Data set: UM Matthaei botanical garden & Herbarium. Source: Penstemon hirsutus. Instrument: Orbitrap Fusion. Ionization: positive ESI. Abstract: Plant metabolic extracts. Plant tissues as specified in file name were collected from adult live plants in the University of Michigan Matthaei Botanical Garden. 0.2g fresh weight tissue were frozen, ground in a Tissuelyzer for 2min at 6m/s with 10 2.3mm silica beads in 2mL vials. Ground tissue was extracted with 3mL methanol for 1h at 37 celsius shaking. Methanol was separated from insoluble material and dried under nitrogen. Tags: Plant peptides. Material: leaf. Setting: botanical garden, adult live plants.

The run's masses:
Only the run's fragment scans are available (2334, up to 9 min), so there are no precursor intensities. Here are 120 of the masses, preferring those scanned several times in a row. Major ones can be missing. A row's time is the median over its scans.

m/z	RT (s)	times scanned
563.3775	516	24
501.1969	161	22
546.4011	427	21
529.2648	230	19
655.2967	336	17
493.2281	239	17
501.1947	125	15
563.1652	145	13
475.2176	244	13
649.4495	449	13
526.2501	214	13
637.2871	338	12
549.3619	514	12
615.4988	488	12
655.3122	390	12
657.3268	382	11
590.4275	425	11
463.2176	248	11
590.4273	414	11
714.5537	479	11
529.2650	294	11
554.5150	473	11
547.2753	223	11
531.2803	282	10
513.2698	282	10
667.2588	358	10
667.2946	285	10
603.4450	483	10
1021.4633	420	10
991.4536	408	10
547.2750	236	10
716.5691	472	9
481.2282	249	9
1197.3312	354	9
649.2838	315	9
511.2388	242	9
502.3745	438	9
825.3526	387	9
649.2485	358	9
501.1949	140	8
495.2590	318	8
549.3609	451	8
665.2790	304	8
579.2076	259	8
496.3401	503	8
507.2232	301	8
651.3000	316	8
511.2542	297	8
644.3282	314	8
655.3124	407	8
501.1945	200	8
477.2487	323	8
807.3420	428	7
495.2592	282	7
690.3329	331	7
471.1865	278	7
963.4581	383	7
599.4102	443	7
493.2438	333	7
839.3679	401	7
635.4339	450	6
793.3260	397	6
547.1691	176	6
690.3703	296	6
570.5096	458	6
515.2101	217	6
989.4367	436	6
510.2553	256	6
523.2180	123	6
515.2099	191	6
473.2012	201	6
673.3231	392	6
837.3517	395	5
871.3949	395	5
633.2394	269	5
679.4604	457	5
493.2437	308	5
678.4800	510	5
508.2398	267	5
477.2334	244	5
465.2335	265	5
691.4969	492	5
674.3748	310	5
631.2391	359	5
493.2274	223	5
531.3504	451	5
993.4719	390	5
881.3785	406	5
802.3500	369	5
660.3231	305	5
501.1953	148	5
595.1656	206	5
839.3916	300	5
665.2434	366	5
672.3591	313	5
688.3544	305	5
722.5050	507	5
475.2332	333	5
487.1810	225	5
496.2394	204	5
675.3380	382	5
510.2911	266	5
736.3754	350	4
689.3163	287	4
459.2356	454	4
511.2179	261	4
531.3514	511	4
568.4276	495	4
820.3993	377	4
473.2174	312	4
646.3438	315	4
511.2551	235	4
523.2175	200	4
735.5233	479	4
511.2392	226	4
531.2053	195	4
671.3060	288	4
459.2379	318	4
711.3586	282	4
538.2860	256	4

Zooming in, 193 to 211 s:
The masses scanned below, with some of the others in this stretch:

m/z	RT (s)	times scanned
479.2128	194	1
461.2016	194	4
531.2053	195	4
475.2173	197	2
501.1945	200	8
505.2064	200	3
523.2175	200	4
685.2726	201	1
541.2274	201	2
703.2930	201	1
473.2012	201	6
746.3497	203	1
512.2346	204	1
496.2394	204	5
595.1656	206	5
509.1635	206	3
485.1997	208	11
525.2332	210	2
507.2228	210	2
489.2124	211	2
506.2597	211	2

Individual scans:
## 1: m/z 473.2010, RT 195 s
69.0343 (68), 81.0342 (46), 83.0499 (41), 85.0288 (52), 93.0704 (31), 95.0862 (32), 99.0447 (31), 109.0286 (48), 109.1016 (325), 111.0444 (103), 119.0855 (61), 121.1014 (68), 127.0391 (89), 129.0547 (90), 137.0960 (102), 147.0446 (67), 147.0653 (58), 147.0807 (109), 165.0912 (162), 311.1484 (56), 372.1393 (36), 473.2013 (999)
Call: Best ion formula, uncertain: C22H33O11+. (p = 0.52).
Assigned peaks:
473.2013 precursor
311.1484 C16H23O6+ (C6H10O5 lost)
147.0446 C9H7O2+
137.0960 C9H13O+
129.0547 C6H9O3+
127.0391 C6H7O3+
119.0855 C9H11+
111.0444 C6H7O2+
109.1016 C8H13+
109.0286 C6H5O2+
99.0447 C5H7O2+
95.0862 C7H11+
93.0704 C7H9+
85.0288 C4H5O2+
83.0499 C5H7O+
81.0342 C5H5O+
69.0343 C4H5O+

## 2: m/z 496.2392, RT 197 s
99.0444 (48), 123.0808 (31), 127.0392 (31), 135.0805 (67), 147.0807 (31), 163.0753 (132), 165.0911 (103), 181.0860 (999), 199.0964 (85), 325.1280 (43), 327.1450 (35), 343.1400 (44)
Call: C21H38NO12+; most likely C21H34O12 as [M+NH4]+. No structure assigned. (p = 0.95).
Assigned peaks:
199.0964 C10H15O4+
181.0860 C10H13O3+
99.0444 C5H7O2+

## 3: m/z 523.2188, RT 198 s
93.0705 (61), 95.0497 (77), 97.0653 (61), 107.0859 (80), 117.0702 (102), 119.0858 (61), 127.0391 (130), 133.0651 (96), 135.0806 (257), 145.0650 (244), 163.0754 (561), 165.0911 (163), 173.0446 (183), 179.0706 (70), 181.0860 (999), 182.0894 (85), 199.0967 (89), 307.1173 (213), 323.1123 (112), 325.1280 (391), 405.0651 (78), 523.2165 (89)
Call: Composition C26H35O11+; not identified further. (p = 0.99). Likely class: Prenol lipids.
Assigned peaks:
523.2165 precursor
325.1280 C16H21O7+ (C10H14O4 lost)
323.1123 C16H19O7+
307.1173 C16H19O6+
199.0967 C10H15O4+
181.0860 C10H13O3+
179.0706 C10H11O3+
173.0446 C7H9O5+
145.0650 C10H9O+
133.0651 C9H9O+
127.0391 C6H7O3+
119.0858 C9H11+
117.0702 C9H9+
107.0859 C8H11+
97.0653 C6H9O+
95.0497 C6H7O+
93.0705 C7H9+

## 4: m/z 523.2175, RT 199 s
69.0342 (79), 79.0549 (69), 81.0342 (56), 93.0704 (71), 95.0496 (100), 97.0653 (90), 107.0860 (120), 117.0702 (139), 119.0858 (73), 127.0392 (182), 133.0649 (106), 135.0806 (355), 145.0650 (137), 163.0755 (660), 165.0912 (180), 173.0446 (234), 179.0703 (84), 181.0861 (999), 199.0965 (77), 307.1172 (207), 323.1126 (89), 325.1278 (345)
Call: Composition C26H35O11+; not identified further. (p = 0.99).
Assigned peaks:
325.1278 C16H21O7+ (C10H14O4 lost)
323.1126 C16H19O7+
307.1172 C16H19O6+
199.0965 C10H15O4+
181.0861 C10H13O3+
179.0703 C10H11O3+
173.0446 C7H9O5+
145.0650 C10H9O+
133.0649 C9H9O+
127.0392 C6H7O3+
119.0858 C9H11+
117.0702 C9H9+
107.0860 C8H11+
97.0653 C6H9O+
95.0496 C6H7O+
93.0704 C7H9+
81.0342 C5H5O+
79.0549 C6H7+
69.0342 C4H5O+

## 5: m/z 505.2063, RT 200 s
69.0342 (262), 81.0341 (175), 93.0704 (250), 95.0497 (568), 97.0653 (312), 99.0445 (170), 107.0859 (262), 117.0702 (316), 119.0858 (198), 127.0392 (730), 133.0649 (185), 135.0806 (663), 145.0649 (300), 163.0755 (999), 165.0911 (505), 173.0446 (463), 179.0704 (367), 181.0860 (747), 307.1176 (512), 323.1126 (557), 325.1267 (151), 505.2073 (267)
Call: Best ion formula, uncertain: C26H33O10+. (p = 0.83).
Assigned peaks:
505.2073 precursor
323.1126 C16H19O7+ (C10H14O3 lost)
307.1176 C16H19O6+ (C10H14O4 lost)
181.0860 C10H13O3+
179.0704 C10H11O3+
173.0446 C7H9O5+
145.0649 C10H9O+
133.0649 C9H9O+
127.0392 C6H7O3+
119.0858 C9H11+
117.0702 C9H9+
107.0859 C8H11+
99.0445 C5H7O2+
97.0653 C6H9O+
95.0497 C6H7O+
93.0704 C7H9+
81.0341 C5H5O+
69.0342 C4H5O+

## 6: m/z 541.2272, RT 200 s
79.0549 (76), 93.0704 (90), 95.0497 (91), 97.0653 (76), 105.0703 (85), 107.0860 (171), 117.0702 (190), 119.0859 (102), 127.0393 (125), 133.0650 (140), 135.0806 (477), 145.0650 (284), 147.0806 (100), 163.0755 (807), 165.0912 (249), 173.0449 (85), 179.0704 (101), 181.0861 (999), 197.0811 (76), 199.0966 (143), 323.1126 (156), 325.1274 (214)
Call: C26H37O12+; most likely C26H36O12 as [M+H]+. No structure assigned. (p = 0.80).
Assigned peaks:
325.1274 C16H21O7+
323.1126 C16H19O7+
199.0966 C10H15O4+
197.0811 C10H13O4+
181.0861 C10H13O3+
179.0704 C10H11O3+
173.0449 C7H9O5+
145.0650 C10H9O+
133.0650 C9H9O+
127.0393 C6H7O3+
119.0859 C9H11+
117.0702 C9H9+
107.0860 C8H11+
105.0703 C8H9+
97.0653 C6H9O+
95.0497 C6H7O+
93.0704 C7H9+
79.0549 C6H7+

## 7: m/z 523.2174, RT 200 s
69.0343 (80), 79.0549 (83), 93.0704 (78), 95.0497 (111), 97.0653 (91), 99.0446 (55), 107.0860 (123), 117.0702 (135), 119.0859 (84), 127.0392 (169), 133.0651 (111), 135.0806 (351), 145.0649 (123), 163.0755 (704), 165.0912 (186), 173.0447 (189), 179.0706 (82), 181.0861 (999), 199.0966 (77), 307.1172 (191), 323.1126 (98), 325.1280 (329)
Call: Comes out with scan 6, and together they fit one molecule, C26H36O12, as [M+H]+ there and [M+H-H2O]+ here. The ion is then C26H35O11+.
Assigned peaks:
325.1280 C16H21O7+ (C10H14O4 lost)
323.1126 C16H19O7+
307.1172 C16H19O6+
199.0966 C10H15O4+
181.0861 C10H13O3+
179.0706 C10H11O3+
173.0447 C7H9O5+
145.0649 C10H9O+
133.0651 C9H9O+
127.0392 C6H7O3+
119.0859 C9H11+
117.0702 C9H9+
107.0860 C8H11+
99.0446 C5H7O2+
97.0653 C6H9O+
95.0497 C6H7O+
93.0704 C7H9+
79.0549 C6H7+
69.0343 C4H5O+

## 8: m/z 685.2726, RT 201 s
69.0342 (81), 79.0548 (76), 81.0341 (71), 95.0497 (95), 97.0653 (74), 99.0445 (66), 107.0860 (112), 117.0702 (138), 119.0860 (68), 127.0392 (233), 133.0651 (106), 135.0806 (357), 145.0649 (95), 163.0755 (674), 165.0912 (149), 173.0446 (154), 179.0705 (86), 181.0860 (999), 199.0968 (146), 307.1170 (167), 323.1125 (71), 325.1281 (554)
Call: Composition C32H45O16+; not identified further. (p = 0.93).
Assigned peaks:
325.1281 C16H21O7+
323.1125 C16H19O7+
307.1170 C16H19O6+
199.0968 C10H15O4+
181.0860 C10H13O3+
179.0705 C10H11O3+
173.0446 C7H9O5+
145.0649 C10H9O+
133.0651 C9H9O+
127.0392 C6H7O3+
119.0860 C9H11+
117.0702 C9H9+
107.0860 C8H11+
99.0445 C5H7O2+
97.0653 C6H9O+
95.0497 C6H7O+
81.0341 C5H5O+
79.0548 C6H7+
69.0342 C4H5O+

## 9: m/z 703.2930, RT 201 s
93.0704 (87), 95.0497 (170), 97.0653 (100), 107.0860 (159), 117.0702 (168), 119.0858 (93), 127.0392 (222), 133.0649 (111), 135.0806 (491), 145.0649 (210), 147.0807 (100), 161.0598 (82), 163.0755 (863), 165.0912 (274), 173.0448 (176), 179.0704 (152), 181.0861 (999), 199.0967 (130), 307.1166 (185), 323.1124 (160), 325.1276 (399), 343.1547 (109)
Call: Small ions: 127.0392 C6H7O3+, 119.0858 C9H11+, 117.0702 C9H9+, 107.0860 C8H11+, 97.0653 C6H9O+, 95.0497 C6H7O+, 93.0704 C7H9+. Tentative formulas, best first: C31H47N2O16+, score 0.43.

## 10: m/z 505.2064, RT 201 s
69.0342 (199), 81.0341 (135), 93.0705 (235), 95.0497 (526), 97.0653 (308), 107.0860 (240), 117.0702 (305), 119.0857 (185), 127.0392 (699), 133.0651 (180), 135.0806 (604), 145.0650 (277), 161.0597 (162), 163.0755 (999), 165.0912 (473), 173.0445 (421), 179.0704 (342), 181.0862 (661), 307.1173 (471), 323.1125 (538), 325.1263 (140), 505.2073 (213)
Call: Comes out with scan 6, and together they fit one molecule, C26H36O12, as [M+H]+ there and [M+H-2H2O]+ here. So this ion is probably C26H33O10+.
Assigned peaks:
505.2073 precursor
323.1125 C16H19O7+ (C10H14O3 lost)
307.1173 C16H19O6+ (C10H14O4 lost)
181.0862 C10H13O3+
179.0704 C10H11O3+
173.0445 C7H9O5+
161.0597 C10H9O2+
145.0650 C10H9O+
133.0651 C9H9O+
127.0392 C6H7O3+
119.0857 C9H11+
117.0702 C9H9+
107.0860 C8H11+
97.0653 C6H9O+
95.0497 C6H7O+
93.0705 C7H9+
81.0341 C5H5O+
69.0342 C4H5O+

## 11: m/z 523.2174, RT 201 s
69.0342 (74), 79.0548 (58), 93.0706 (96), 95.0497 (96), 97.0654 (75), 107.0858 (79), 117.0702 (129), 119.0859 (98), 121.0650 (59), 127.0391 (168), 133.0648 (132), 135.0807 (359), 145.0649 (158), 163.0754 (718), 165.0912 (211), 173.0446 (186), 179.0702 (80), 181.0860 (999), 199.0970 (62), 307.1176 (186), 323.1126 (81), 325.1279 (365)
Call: Comes out with scan 6, and the two masses fit one molecule, C26H36O12, as [M+H]+ there and [M+H-H2O]+ here. The ion is then C26H35O11+.
Assigned peaks:
325.1279 C16H21O7+ (C10H14O4 lost)
323.1126 C16H19O7+
307.1176 C16H19O6+
199.0970 C10H15O4+
181.0860 C10H13O3+
179.0702 C10H11O3+
173.0446 C7H9O5+
145.0649 C10H9O+
133.0648 C9H9O+
127.0391 C6H7O3+
121.0650 C8H9O+
119.0859 C9H11+
117.0702 C9H9+
107.0858 C8H11+
97.0654 C6H9O+
95.0497 C6H7O+
93.0706 C7H9+
79.0548 C6H7+
69.0342 C4H5O+

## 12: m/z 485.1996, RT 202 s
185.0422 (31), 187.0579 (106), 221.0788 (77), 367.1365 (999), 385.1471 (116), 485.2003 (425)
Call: C21H34NaO11+; most likely C21H34O11 as [M+Na]+. No structure assigned. (p = 0.99).
Assigned peaks:
485.2003 precursor
385.1471 C16H26NaO9+ (C5H8O2 lost)
367.1365 C16H24NaO8+ (C5H10O3 lost)
221.0788 C10H14NaO4+
187.0579 C6H12NaO5+

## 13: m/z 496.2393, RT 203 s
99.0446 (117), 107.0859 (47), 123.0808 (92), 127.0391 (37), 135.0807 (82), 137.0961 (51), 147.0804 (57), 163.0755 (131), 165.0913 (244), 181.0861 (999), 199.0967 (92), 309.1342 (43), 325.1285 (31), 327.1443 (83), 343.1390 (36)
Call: C21H38NO12+; most likely C21H34O12 as [M+NH4]+. No structure assigned. (p = 0.98).
Assigned peaks:
199.0967 C10H15O4+
181.0861 C10H13O3+
137.0961 C9H13O+
123.0808 C8H11O+
107.0859 C8H11+
99.0446 C5H7O2+

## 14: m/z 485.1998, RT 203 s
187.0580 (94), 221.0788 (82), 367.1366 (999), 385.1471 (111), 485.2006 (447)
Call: C21H34NaO11+; most likely C21H34O11 as [M+Na]+. No structure assigned. (p = 0.99).
Assigned peaks:
485.2006 precursor
385.1471 C16H26NaO9+ (C5H8O2 lost)
367.1366 C16H24NaO8+ (C5H10O3 lost)
221.0788 C10H14NaO4+
187.0580 C6H12NaO5+

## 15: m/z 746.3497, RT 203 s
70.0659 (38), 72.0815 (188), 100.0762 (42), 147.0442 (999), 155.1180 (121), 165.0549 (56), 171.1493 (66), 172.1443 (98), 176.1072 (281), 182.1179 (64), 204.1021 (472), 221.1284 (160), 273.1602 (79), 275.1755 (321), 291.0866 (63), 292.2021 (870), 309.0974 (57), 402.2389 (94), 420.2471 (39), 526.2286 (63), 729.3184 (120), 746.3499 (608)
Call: C37H52N3O13+; most likely C37H51N3O13 as [M+H]+. No structure assigned. (p = 0.84).
Assigned peaks:
746.3499 precursor
526.2286 C25H36NO11+
402.2389 C22H32N3O4+
309.0974 C15H17O7+
292.2021 C16H26N3O2+
291.0866 C15H15O6+
275.1755 C16H23N2O2+
273.1602 C16H21N2O2+
221.1284 C12H17N2O2+
204.1021 C12H14NO2+
182.1179 C10H16NO2+
176.1072 C11H14NO+
172.1443 C8H18N3O+
171.1493 C9H19N2O+
165.0549 C9H9O3+
155.1180 C8H15N2O+
147.0442 C9H7O2+
100.0762 C5H10NO+
72.0815 C4H10N+

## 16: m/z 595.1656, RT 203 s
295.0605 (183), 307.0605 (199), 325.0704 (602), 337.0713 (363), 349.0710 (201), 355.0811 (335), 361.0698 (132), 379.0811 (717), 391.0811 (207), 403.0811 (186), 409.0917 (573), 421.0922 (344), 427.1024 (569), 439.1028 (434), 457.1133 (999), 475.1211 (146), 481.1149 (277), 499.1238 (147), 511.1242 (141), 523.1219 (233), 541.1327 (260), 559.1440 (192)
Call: Level 2: Vicenin 2 | C27H30O15 | [M+H]+ | OC1C(CO)OC(c2c(O)c(C3OC(CO)C(O)C(O)C3O)c(O)c3c(=O)cc(-c4ccc(O)cc4)oc23)C(O)C1O The spectrum does not separate it from 5,7-dihydroxy-3-(4-hydroxyphenyl)-6,8-bis[3,4,5-trihydroxy-6-(hydroxymethyl)oxan-2-yl]chromen-4-one (O=c1c(-c2ccc(O)cc2)coc2c(C3OC(CO)C(O)C(O)C3O)c(O)c(C3OC(CO)C(O)C(O)C3O)c(O)c12).
Assigned peaks:
559.1440 C27H27O13+ (2 H2O lost)
541.1327 C27H25O12+ (3 H2O lost)
523.1219 C27H23O11+
511.1242 C26H23O11+
499.1238 C25H23O11+
481.1149 C25H21O10+
457.1133 C23H21O10+ (C4H10O5 lost)
427.1024 C22H19O9+ (C5H12O6 lost)
355.0811 C19H15O7+
337.0713 C19H13O6+
325.0704 C18H13O6+
307.0605 C18H11O5+
295.0605 C17H11O5+

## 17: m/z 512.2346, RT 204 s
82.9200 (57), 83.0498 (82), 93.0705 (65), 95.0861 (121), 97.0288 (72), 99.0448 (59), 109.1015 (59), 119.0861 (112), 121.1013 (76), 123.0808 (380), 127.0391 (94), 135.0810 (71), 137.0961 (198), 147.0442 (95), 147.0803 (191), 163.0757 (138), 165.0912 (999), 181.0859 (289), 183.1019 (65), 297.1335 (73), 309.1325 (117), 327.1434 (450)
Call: C21H38NO13+; most likely C21H34O13 as [M+NH4]+. No structure assigned. (p = 0.98).
Assigned peaks:
183.1019 C10H15O3+
181.0859 C10H13O3+
147.0442 C9H7O2+
137.0961 C9H13O+
127.0391 C6H7O3+
123.0808 C8H11O+
119.0861 C9H11+
109.1015 C8H13+
99.0448 C5H7O2+
97.0288 C5H5O2+
95.0861 C7H11+
93.0705 C7H9+
83.0498 C5H7O+

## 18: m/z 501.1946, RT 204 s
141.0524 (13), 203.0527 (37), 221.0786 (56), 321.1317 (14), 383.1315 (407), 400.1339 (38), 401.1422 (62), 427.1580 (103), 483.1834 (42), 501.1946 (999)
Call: Elutes with scan 2, and the two masses fit one molecule, C21H34O12, as [M+NH4]+ there and [M+Na]+ here. [M+Na]+ of C21H34O12; a weak lead is Kanokoside B, CC(C)CC(=O)OC1OC=C(COC2OC(CO)C(O)C(O)C2O)C2CC(O)C(O)(CO)C12 or something close to it. (p = 0.64).
Assigned peaks:
501.1946 precursor
483.1834 C21H32NaO11+ (H2O lost)
427.1580 C18H28NaO10+ (C3H6O2 lost)
401.1422 C16H26NaO10+ (C5H8O2 lost)
383.1315 C16H24NaO9+ (C5H10O3 lost)
221.0786 C10H14NaO4+
203.0527 C6H12NaO6+

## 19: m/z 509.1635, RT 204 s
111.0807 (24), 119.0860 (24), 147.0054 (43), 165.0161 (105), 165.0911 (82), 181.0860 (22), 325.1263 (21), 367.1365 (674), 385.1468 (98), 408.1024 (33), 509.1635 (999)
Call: C22H30NaO12+; most likely C22H30O12 as [M+Na]+. No structure assigned. (p = 0.99).
Assigned peaks:
509.1635 precursor
385.1468 C16H26NaO9+ (C6H4O3 lost)
367.1365 C16H24NaO8+ (C6H6O4 lost)
165.0161 C6H6NaO4+
147.0054 C6H4NaO3+

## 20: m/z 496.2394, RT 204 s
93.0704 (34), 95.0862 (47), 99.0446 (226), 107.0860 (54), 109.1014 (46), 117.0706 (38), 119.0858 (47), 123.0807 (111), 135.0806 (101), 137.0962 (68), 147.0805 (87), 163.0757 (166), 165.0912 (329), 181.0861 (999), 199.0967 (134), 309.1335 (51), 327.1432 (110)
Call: Comes out with scan 18, and the two masses fit one molecule, C21H34O12, as [M+Na]+ there and [M+NH4]+ here. The ion is then C21H38NO12+.
Assigned peaks:
199.0967 C10H15O4+
181.0861 C10H13O3+
137.0962 C9H13O+
123.0807 C8H11O+
119.0858 C9H11+
109.1014 C8H13+
107.0860 C8H11+
99.0446 C5H7O2+
95.0862 C7H11+

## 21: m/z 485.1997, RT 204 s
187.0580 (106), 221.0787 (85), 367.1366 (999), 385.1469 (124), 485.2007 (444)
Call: C21H34NaO11+; most likely C21H34O11 as [M+Na]+. No structure assigned. (p = 0.99).
Assigned peaks:
485.2007 precursor
385.1469 C16H26NaO9+ (C5H8O2 lost)
367.1366 C16H24NaO8+ (C5H10O3 lost)
221.0787 C10H14NaO4+
187.0580 C6H12NaO5+

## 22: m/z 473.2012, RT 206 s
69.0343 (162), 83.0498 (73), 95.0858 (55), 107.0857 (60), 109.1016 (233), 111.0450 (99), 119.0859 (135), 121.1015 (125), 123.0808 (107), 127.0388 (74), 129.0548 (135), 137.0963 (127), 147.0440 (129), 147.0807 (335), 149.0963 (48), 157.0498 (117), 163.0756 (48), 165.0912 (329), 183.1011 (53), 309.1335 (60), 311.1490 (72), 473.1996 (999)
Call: Best ion formula, uncertain: C22H33O11+. (p = 0.52).
Assigned peaks:
473.1996 precursor
311.1490 C16H23O6+ (C6H10O5 lost)
309.1335 C16H21O6+ (C6H12O5 lost)
183.1011 C10H15O3+
157.0498 C7H9O4+
147.0440 C9H7O2+
137.0963 C9H13O+
129.0548 C6H9O3+
127.0388 C6H7O3+
123.0808 C8H11O+
119.0859 C9H11+
111.0450 C6H7O2+
109.1016 C8H13+
107.0857 C8H11+
95.0858 C7H11+
83.0498 C5H7O+
69.0343 C4H5O+

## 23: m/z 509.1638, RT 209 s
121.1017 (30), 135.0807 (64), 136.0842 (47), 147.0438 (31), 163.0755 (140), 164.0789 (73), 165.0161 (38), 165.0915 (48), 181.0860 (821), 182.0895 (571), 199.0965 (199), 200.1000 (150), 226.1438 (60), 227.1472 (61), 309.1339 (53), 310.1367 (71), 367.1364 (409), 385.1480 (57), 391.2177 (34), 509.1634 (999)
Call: C22H30NaO12+; most likely C22H30O12 as [M+Na]+. No structure assigned. This scan alone may not settle the call. (p = 0.92).
Assigned peaks:
509.1634 precursor
367.1364 C16H24NaO8+ (C6H6O4 lost)
309.1339 C16H21O6+
199.0965 C10H15O4+
181.0860 C10H13O3+
165.0161 C6H6NaO4+

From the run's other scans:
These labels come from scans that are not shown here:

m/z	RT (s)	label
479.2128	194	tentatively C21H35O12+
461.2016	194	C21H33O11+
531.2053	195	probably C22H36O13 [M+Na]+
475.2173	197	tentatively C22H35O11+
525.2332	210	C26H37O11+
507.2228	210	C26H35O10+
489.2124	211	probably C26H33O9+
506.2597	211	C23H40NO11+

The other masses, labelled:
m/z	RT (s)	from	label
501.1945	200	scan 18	tentatively Kanokoside B or an isomer, C21H34O12 [M+Na]+
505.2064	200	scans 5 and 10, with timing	probably [M+H-2H2O]+ of the molecule that gives 541.2274 (C26H36O12)
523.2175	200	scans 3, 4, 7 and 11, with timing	probably [M+H-H2O]+ of the molecule that gives 541.2274 (C26H36O12)
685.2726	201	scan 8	C32H45O16+
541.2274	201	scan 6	probably C26H36O12 [M+H]+
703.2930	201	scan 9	no label
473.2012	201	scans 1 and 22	tentatively C22H33O11+
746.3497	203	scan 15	probably C37H51N3O13 [M+H]+
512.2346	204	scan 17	probably C21H34O13 [M+NH4]+
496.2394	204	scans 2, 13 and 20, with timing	probably [M+NH4]+ of the molecule that gives 501.1945 (tentatively Kanokoside B or an isomer)
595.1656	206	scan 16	putatively Vicenin 2 or an isomer, C27H30O15 [M+H]+
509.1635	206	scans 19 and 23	probably C22H30O12 [M+Na]+
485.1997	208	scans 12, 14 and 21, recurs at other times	probably C21H34O11 [M+Na]+ (perhaps background, or a peak's tail)

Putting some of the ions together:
- At 200 s, 2 masses probably come from one molecule, tentatively Kanokoside B or an isomer (C21H34O12): 501.1945 [M+Na]+ and 496.2394 [M+NH4]+.
- At 201 s, 3 masses probably come from one molecule, C26H36O12: 541.2274 [M+H]+, 523.2175 [M+H-H2O]+ and 505.2064 [M+H-2H2O]+.